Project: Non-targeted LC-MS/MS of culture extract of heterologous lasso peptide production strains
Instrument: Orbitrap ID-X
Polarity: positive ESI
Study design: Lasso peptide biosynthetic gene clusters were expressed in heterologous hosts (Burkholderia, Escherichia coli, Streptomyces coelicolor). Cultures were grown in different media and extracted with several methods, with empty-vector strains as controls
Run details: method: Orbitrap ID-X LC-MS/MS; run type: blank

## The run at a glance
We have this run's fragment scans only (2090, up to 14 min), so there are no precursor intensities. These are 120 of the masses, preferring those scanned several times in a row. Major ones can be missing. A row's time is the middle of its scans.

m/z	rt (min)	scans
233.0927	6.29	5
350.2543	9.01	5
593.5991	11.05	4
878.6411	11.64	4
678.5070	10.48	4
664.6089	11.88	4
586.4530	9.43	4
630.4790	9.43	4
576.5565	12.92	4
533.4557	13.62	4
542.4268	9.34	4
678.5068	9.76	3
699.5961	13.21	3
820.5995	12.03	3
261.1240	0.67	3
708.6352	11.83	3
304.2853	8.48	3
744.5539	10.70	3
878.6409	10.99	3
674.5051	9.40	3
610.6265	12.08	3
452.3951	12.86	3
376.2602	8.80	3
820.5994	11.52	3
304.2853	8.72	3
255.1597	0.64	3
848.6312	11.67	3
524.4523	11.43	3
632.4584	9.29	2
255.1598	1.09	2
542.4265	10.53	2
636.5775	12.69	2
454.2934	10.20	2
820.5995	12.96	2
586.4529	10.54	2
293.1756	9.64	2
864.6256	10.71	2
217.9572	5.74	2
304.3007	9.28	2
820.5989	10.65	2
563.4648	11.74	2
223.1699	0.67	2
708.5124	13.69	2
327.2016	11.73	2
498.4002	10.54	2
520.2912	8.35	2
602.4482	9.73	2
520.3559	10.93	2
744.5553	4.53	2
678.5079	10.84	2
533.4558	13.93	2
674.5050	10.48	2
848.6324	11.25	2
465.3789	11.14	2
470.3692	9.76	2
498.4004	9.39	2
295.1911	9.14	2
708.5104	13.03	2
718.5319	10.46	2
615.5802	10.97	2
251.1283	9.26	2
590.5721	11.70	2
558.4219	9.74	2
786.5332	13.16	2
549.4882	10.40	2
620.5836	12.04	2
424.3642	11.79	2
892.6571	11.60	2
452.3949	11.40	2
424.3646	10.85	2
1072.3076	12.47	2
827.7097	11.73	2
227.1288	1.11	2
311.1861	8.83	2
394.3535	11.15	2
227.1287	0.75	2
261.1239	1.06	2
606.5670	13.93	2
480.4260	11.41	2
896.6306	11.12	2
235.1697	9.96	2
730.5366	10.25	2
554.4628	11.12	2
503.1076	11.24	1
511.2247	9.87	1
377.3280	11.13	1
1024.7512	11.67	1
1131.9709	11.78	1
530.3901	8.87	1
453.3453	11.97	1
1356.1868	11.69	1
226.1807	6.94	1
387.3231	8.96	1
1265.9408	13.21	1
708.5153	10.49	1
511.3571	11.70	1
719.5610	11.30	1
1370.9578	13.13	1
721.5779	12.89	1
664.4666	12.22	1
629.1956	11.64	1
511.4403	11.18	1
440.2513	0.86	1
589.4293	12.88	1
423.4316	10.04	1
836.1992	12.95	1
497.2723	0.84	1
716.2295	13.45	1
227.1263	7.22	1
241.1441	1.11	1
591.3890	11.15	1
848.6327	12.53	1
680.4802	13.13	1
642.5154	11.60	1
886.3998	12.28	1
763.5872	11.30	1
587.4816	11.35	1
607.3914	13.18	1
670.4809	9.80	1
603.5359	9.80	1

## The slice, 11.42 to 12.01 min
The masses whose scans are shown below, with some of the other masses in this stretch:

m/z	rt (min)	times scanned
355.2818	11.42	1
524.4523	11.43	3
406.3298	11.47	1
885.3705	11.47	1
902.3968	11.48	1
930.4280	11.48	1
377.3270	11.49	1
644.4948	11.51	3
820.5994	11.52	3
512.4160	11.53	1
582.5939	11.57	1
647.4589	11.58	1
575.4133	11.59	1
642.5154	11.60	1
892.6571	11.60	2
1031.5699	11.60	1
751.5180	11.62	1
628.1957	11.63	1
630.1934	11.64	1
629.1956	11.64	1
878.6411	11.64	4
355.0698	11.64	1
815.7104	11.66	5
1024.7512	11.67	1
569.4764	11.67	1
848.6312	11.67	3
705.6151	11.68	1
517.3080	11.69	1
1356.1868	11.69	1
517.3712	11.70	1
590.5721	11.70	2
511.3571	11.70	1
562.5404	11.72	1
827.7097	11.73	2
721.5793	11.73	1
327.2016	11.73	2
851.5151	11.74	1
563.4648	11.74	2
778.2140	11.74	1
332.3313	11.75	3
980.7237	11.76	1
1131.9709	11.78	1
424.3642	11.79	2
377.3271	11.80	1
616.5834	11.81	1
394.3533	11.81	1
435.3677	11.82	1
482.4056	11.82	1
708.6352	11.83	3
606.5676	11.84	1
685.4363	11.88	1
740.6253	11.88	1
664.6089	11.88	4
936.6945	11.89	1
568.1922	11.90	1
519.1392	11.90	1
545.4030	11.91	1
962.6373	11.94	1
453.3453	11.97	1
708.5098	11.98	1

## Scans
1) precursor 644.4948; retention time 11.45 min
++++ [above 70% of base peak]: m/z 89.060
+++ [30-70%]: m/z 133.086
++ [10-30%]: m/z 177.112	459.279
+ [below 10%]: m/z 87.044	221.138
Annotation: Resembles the [M+NH4]+ spectrum of Polidocanol (CCCCCCCCCCCCOCCOCCOCCOCCOCCOCCOCCOCCOCCO, m/z 600.4681); the precursor differs by +C2H4O. Formula C32H66O11, [M+NH4]+. The scaffold is a hypothesis.
Peak formulas, by exact mass:
- 87.044 C4H7O2+
- 89.060 C4H9O2+
- 221.138 C10H21O5+
- 459.279 C20H43O11+

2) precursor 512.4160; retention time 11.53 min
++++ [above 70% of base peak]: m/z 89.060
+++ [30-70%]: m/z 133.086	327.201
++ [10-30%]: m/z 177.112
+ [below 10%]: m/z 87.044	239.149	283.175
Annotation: C26H58NO8+; most likely C26H54O8 as [M+NH4]+. No structure assigned. Estimated probability 0.96.
Peak formulas, by exact mass:
- 89.060 C4H9O2+
- 239.149 C10H23O6+
- 283.175 C12H27O7+
- 327.201 C14H31O8+

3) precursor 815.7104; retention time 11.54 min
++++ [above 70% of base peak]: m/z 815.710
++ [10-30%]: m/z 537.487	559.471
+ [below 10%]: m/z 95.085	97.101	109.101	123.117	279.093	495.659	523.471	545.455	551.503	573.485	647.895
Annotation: Ion formula probably C50H96NaO6+.
Peak formulas, by exact mass:
- 95.085 C7H11+
- 97.101 C7H13+
- 109.101 C8H13+
- 123.117 C9H15+
- 545.455 C33H62NaO4+
- 559.471 C34H64NaO4+
- 573.485 C35H66NaO4+
- 815.710 C50H96NaO6+ precursor

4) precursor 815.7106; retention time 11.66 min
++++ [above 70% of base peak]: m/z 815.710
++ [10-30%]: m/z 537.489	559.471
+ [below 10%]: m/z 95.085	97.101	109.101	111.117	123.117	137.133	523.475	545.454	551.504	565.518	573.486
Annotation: Ion formula probably C50H96NaO6+.
Peak formulas, by exact mass:
- 95.085 C7H11+
- 97.101 C7H13+
- 109.101 C8H13+
- 111.117 C8H15+
- 123.117 C9H15+
- 137.133 C10H17+
- 537.489 C34H65O4+
- 545.454 C33H62NaO4+
- 551.504 C35H67O4+
- 559.471 C34H64NaO4+
- 573.486 C35H66NaO4+
- 815.710 C50H96NaO6+ precursor

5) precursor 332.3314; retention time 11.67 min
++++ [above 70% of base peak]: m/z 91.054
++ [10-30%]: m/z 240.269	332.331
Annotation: [M]+ of C23H42N: Benzyl-dimethyl-tetradecylammonium, CCCCCCCCCCCCCC[N+](C)(C)Cc1ccccc1, or an isomer much like it. Estimated probability 0.97.
Peak formulas, by exact mass:
- 91.054 C7H7+
- 240.269 C16H34N+
- 332.331 C23H42N+ precursor

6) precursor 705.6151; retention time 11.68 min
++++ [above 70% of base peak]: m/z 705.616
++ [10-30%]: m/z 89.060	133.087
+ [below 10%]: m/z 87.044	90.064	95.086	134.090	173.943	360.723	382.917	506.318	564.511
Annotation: C43H81N2O5+; most likely C43H80N2O5 as [M+H]+. No structure assigned. This scan alone may not settle the call. Estimated probability 0.71.
Peak formulas, by exact mass:
- 87.044 C4H7O2+
- 95.086 C7H11+
- 705.616 C43H81N2O5+ precursor

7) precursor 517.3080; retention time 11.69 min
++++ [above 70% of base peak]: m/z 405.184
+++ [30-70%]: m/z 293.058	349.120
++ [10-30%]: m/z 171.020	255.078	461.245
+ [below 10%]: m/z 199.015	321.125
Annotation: Precursor loses C4H8 to 461.245. Candidate ion formulas, none certain: C30H46O5P+ 0.22. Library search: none.

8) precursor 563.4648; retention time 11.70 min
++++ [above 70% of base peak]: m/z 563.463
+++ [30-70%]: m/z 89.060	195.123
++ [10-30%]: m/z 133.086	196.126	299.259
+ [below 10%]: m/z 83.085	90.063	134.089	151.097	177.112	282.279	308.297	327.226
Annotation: Small ions: 89.060 C4H9O2+. Possible markers: 89.060 (polyethylene glycol unit). No confident formula. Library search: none.

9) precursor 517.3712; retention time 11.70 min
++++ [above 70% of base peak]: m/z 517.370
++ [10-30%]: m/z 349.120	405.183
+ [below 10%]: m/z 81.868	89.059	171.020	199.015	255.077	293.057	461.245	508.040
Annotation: The ion is C26H54NaO8+. This ion alone may not settle the call.

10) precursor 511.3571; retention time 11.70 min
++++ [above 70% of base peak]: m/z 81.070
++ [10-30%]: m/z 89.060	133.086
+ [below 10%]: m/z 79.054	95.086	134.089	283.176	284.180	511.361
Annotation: Small ions: 89.060 C4H9O2+, 81.070 C6H9+, 79.054 C6H7+. Possible markers: 89.060 (polyethylene glycol unit). No confident formula. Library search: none.

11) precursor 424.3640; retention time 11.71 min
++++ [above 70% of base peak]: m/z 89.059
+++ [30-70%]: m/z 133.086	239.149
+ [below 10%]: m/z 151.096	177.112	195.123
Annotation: [M+NH4]+ of C22H46O6; probably Laureth-5, CCCCCCCCCCCCOCCOCCOCCOCCOCCO or a near isomer. Estimated probability 0.78.
Structure candidates for C22H46O6 [M+NH4]+, most likely first:
- Laureth-5, CCCCCCCCCCCCOCCOCCOCCOCCOCCO 0.24
- CCCCCCCCCCC(C)OCCOCCOCCOCCOCCO 0.17
- CCCCCCCCCC(CC)OCCOCCOCCOCCOCCO 0.09
- CCCCCCCC(CCCC)OCCOCCOCCOCCOCCO 0.04
- other 0.46
Peak formulas, by exact mass:
- 151.096 C6H15O4+
- 195.123 C8H19O5+
- 239.149 C10H23O6+

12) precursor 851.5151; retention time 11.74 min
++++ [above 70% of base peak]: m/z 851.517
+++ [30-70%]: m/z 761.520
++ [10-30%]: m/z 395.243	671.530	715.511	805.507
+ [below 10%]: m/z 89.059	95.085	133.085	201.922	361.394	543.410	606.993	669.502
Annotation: Precursor loses CH2O2 to 805.507. Small ions: 95.085 C7H11+, 89.059 C4H9O2+. Possible markers: 89.059 (polyethylene glycol unit). No confident formula. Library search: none.

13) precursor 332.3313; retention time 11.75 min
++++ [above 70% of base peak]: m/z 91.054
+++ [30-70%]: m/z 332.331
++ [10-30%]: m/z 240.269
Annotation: [M]+ of C23H42N: Benzyl-dimethyl-tetradecylammonium, CCCCCCCCCCCCCC[N+](C)(C)Cc1ccccc1, or an isomer much like it. Estimated probability 0.97.
Peak formulas, by exact mass:
- 91.054 C7H7+
- 240.269 C16H34N+
- 332.331 C23H42N+ precursor

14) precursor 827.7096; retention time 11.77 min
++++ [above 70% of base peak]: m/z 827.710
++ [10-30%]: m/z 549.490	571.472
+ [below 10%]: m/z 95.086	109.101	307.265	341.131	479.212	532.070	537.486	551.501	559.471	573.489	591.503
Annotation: Ion formula probably C51H96NaO6+.
Peak formulas, by exact mass:
- 95.086 C7H11+
- 109.101 C8H13+
- 307.265 C20H35O2+
- 549.490 C35H65O4+
- 571.472 C35H64NaO4+
- 573.489 C37H65O4+
- 827.710 C51H96NaO6+ precursor

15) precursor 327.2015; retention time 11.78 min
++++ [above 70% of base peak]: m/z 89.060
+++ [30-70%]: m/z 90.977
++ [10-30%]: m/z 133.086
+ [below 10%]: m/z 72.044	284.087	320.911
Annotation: [M+H]+ of C14H30O8, probably heptaethylene glycol, OCCOCCOCCOCCOCCOCCOCCO. Estimated probability 0.77.
Structure candidates for C14H30O8 [M+H]+, most likely first:
- heptaethylene glycol, OCCOCCOCCOCCOCCOCCOCCO 0.77
- other 0.23
Peak formulas, by exact mass:
- 89.060 C4H9O2+ (*CCOCCO)

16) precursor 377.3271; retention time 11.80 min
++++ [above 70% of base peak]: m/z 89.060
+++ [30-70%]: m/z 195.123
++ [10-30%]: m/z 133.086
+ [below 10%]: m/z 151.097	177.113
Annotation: C21H45O5+; most likely C21H44O5 as [M+H]+. No structure assigned. Estimated probability 0.98.
Structure candidates for C21H44O5 [M+H]+, most likely first:
- 2-[2-[2-(2-tridecoxyethoxy)ethoxy]ethoxy]ethanol, CCCCCCCCCCCCCOCCOCCOCCOCCO 0.46
- other 0.54
Peak formulas, by exact mass:
- 151.097 C6H15O4+
- 195.123 C8H19O5+

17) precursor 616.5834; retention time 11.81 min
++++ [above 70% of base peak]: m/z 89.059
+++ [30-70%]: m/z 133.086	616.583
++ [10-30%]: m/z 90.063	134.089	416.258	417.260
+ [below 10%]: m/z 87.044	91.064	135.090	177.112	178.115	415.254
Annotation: Small ions: 89.059 C4H9O2+, 87.044 C4H7O2+. Possible markers: 89.059 (polyethylene glycol unit). No confident formula. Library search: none.

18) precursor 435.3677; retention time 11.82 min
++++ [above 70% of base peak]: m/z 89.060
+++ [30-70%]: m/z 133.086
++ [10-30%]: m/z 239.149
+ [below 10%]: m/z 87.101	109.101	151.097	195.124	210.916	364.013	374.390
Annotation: Tentatively CCCCCCCCCCCCCCOCCOCCOCCOCCOCCO or a related isomer (C24H50O6, [M+H]+). Estimated probability 0.52.
Peak formulas, by exact mass:
- 109.101 C8H13+
- 151.097 C6H15O4+
- 195.124 C8H19O5+
- 239.149 C10H23O6+

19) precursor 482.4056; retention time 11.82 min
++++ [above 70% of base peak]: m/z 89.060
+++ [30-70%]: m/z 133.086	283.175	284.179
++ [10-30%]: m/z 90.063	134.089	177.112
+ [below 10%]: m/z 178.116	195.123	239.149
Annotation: C25H56NO7+; most likely C25H52O7 as [M+NH4]+. No structure assigned. Estimated probability 0.86.
Structure candidates for C25H52O7 [M+NH4]+, most likely first:
- CCCCCCCCCCCCCOCCOCCOCCOCCOCCOCCO 0.27
- CCCCCCCCCCCC(C)OCCOCCOCCOCCOCCOCCO (in silico) 0.08
- other 0.65
Peak formulas, by exact mass:
- 195.123 C8H19O5+
- 283.175 C12H27O7+

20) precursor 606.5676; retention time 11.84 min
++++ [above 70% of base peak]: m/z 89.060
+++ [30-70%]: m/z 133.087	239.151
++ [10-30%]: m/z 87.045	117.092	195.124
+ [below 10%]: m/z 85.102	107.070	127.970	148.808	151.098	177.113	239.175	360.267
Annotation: Ion formula probably C35H76NO6+.

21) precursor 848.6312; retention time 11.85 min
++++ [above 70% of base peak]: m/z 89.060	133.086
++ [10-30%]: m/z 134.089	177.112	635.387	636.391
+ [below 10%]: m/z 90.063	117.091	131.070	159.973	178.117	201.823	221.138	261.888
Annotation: Ion formula probably C42H90NO15+. Estimated probability 0.58.
Structure candidates for C42H86O15 [M+NH4]+, most likely first:
- CCCCCCCCCCCCCCOCCOCCOCCOCCOCCOCCOCCOCCOCCOCCOCCOCCOCCOCCO 0.46
- other 0.54
Peak formulas, by exact mass:
- 89.060 C4H9O2+
- 131.070 C6H11O3+
- 221.138 C10H21O5+
- 635.387 C28H59O15+

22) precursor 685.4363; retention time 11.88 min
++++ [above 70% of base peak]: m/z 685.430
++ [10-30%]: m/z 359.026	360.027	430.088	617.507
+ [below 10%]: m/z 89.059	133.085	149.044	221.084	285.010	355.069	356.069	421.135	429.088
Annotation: Likely siloxane background ion. Estimated probability 0.95.

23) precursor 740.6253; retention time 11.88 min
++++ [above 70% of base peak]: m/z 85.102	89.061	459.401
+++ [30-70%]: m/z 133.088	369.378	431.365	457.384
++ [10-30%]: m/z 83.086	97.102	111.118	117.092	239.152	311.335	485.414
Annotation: Ion formula probably C40H86NO10+.

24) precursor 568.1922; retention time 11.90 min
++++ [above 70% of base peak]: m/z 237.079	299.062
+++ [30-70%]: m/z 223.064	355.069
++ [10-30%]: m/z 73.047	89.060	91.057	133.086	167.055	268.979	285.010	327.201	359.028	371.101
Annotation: Likely siloxane background ion. Estimated probability 0.95.

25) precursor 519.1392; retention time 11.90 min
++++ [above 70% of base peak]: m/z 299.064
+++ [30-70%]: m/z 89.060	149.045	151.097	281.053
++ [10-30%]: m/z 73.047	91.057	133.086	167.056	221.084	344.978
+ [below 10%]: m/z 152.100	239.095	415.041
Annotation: Small ions: 89.060 C4H9O2+. Possible markers: 89.060 (polyethylene glycol unit). No confident formula. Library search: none.

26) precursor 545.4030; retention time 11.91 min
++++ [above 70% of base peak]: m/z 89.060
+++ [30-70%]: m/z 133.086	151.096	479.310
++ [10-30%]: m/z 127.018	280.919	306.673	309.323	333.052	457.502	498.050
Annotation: The ion is C28H58NaO8+. This ion alone may not settle the call.

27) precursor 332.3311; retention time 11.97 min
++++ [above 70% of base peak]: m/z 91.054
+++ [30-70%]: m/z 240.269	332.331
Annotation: [M]+ of C23H42N: Benzyl-dimethyl-tetradecylammonium, CCCCCCCCCCCCCC[N+](C)(C)Cc1ccccc1, or an isomer much like it. Estimated probability 0.97.
Peak formulas, by exact mass:
- 91.054 C7H7+
- 240.269 C16H34N+
- 332.331 C23H42N+ precursor

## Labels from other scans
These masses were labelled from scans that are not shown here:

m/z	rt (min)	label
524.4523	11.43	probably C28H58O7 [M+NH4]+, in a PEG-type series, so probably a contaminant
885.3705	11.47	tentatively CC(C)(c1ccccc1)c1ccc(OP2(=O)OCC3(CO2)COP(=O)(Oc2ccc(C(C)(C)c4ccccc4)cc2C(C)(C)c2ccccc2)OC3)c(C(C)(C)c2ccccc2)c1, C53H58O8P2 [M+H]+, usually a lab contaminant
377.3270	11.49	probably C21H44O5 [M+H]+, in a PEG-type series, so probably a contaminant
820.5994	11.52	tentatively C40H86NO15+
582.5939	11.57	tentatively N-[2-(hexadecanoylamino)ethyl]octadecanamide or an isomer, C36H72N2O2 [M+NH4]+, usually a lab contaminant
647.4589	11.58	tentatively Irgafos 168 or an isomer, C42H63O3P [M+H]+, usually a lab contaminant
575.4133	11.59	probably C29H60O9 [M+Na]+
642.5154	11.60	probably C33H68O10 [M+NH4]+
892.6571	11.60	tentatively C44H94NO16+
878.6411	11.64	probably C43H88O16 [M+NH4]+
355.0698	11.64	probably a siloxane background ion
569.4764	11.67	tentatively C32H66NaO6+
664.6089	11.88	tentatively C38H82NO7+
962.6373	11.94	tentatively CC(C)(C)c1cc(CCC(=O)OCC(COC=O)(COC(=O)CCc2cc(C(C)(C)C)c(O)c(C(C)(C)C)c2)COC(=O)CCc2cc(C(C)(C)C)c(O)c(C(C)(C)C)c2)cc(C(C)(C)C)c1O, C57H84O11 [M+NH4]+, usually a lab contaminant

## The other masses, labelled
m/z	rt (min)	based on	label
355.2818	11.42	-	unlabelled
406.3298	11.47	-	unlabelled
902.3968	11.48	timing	probably [M+NH4]+ of the molecule that gives 885.3705 (C53H58O8P2), usually a lab contaminant
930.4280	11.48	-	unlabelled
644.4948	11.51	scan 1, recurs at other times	probably C32H66O11 [M+NH4]+ (perhaps background, or a peak's tail)
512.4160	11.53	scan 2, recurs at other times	probably C26H54O8 [M+NH4]+ (perhaps background, or a peak's tail)
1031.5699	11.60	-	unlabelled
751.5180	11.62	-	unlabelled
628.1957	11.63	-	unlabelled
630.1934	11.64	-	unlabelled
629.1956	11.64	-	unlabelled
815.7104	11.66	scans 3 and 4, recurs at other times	tentatively C50H96NaO6+ (perhaps background, or a peak's tail)
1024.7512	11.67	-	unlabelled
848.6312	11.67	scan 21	tentatively C42H90NO15+
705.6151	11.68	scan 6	probably C43H80N2O5 [M+H]+
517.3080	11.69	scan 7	unlabelled
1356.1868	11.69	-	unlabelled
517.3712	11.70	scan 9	probably C26H54NaO8+
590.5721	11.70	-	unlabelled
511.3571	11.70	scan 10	unlabelled
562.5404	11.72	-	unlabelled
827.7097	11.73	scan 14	tentatively C51H96NaO6+
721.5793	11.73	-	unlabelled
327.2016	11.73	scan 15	likely heptaethylene glycol, C14H30O8 [M+H]+, usually a lab contaminant
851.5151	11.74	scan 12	unlabelled
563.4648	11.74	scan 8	unlabelled
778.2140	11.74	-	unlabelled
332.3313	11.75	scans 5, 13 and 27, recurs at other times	Benzyl-dimethyl-tetradecylammonium or an isomer, C23H42N [M]+, usually a lab contaminant (perhaps background, or a peak's tail)
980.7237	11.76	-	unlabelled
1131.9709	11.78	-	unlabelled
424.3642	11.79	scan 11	likely Laureth-5 or an isomer, C22H46O6 [M+NH4]+, usually a lab contaminant
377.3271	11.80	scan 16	probably C21H44O5 [M+H]+
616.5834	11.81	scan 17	unlabelled
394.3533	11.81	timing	probably [M+NH4]+ of the molecule that gives 377.3271 (C21H44O5)
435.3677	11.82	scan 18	tentatively CCCCCCCCCCCCCCOCCOCCOCCOCCOCCO or an isomer, C24H50O6 [M+H]+, usually a lab contaminant
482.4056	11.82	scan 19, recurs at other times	probably C25H52O7 [M+NH4]+ (perhaps background, or a peak's tail)
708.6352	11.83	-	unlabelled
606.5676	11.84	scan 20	tentatively C35H76NO6+
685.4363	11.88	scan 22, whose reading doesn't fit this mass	unlabelled
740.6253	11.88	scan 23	tentatively C40H86NO10+
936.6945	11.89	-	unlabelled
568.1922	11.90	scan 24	probably a siloxane background ion
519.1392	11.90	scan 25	unlabelled
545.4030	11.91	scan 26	probably C28H58NaO8+
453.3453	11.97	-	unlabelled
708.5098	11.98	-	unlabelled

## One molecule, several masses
- At 11.47 min, 2 masses probably come from one molecule, tentatively CC(C)(c1ccccc1)c1ccc(OP2(=O)OCC3(CO2)COP(=O)(Oc2ccc(C(C)(C)c4ccccc4)cc2C(C)(C)c2ccccc2)OC3)c(C(C)(C)c2ccccc2)c1 (C53H58O8P2), usually a lab contaminant: 885.3705 [M+H]+ and 902.3968 [M+NH4]+.
- At 11.80 min, 2 masses probably come from one molecule, C21H44O5: 377.3271 [M+H]+ and 394.3533 [M+NH4]+.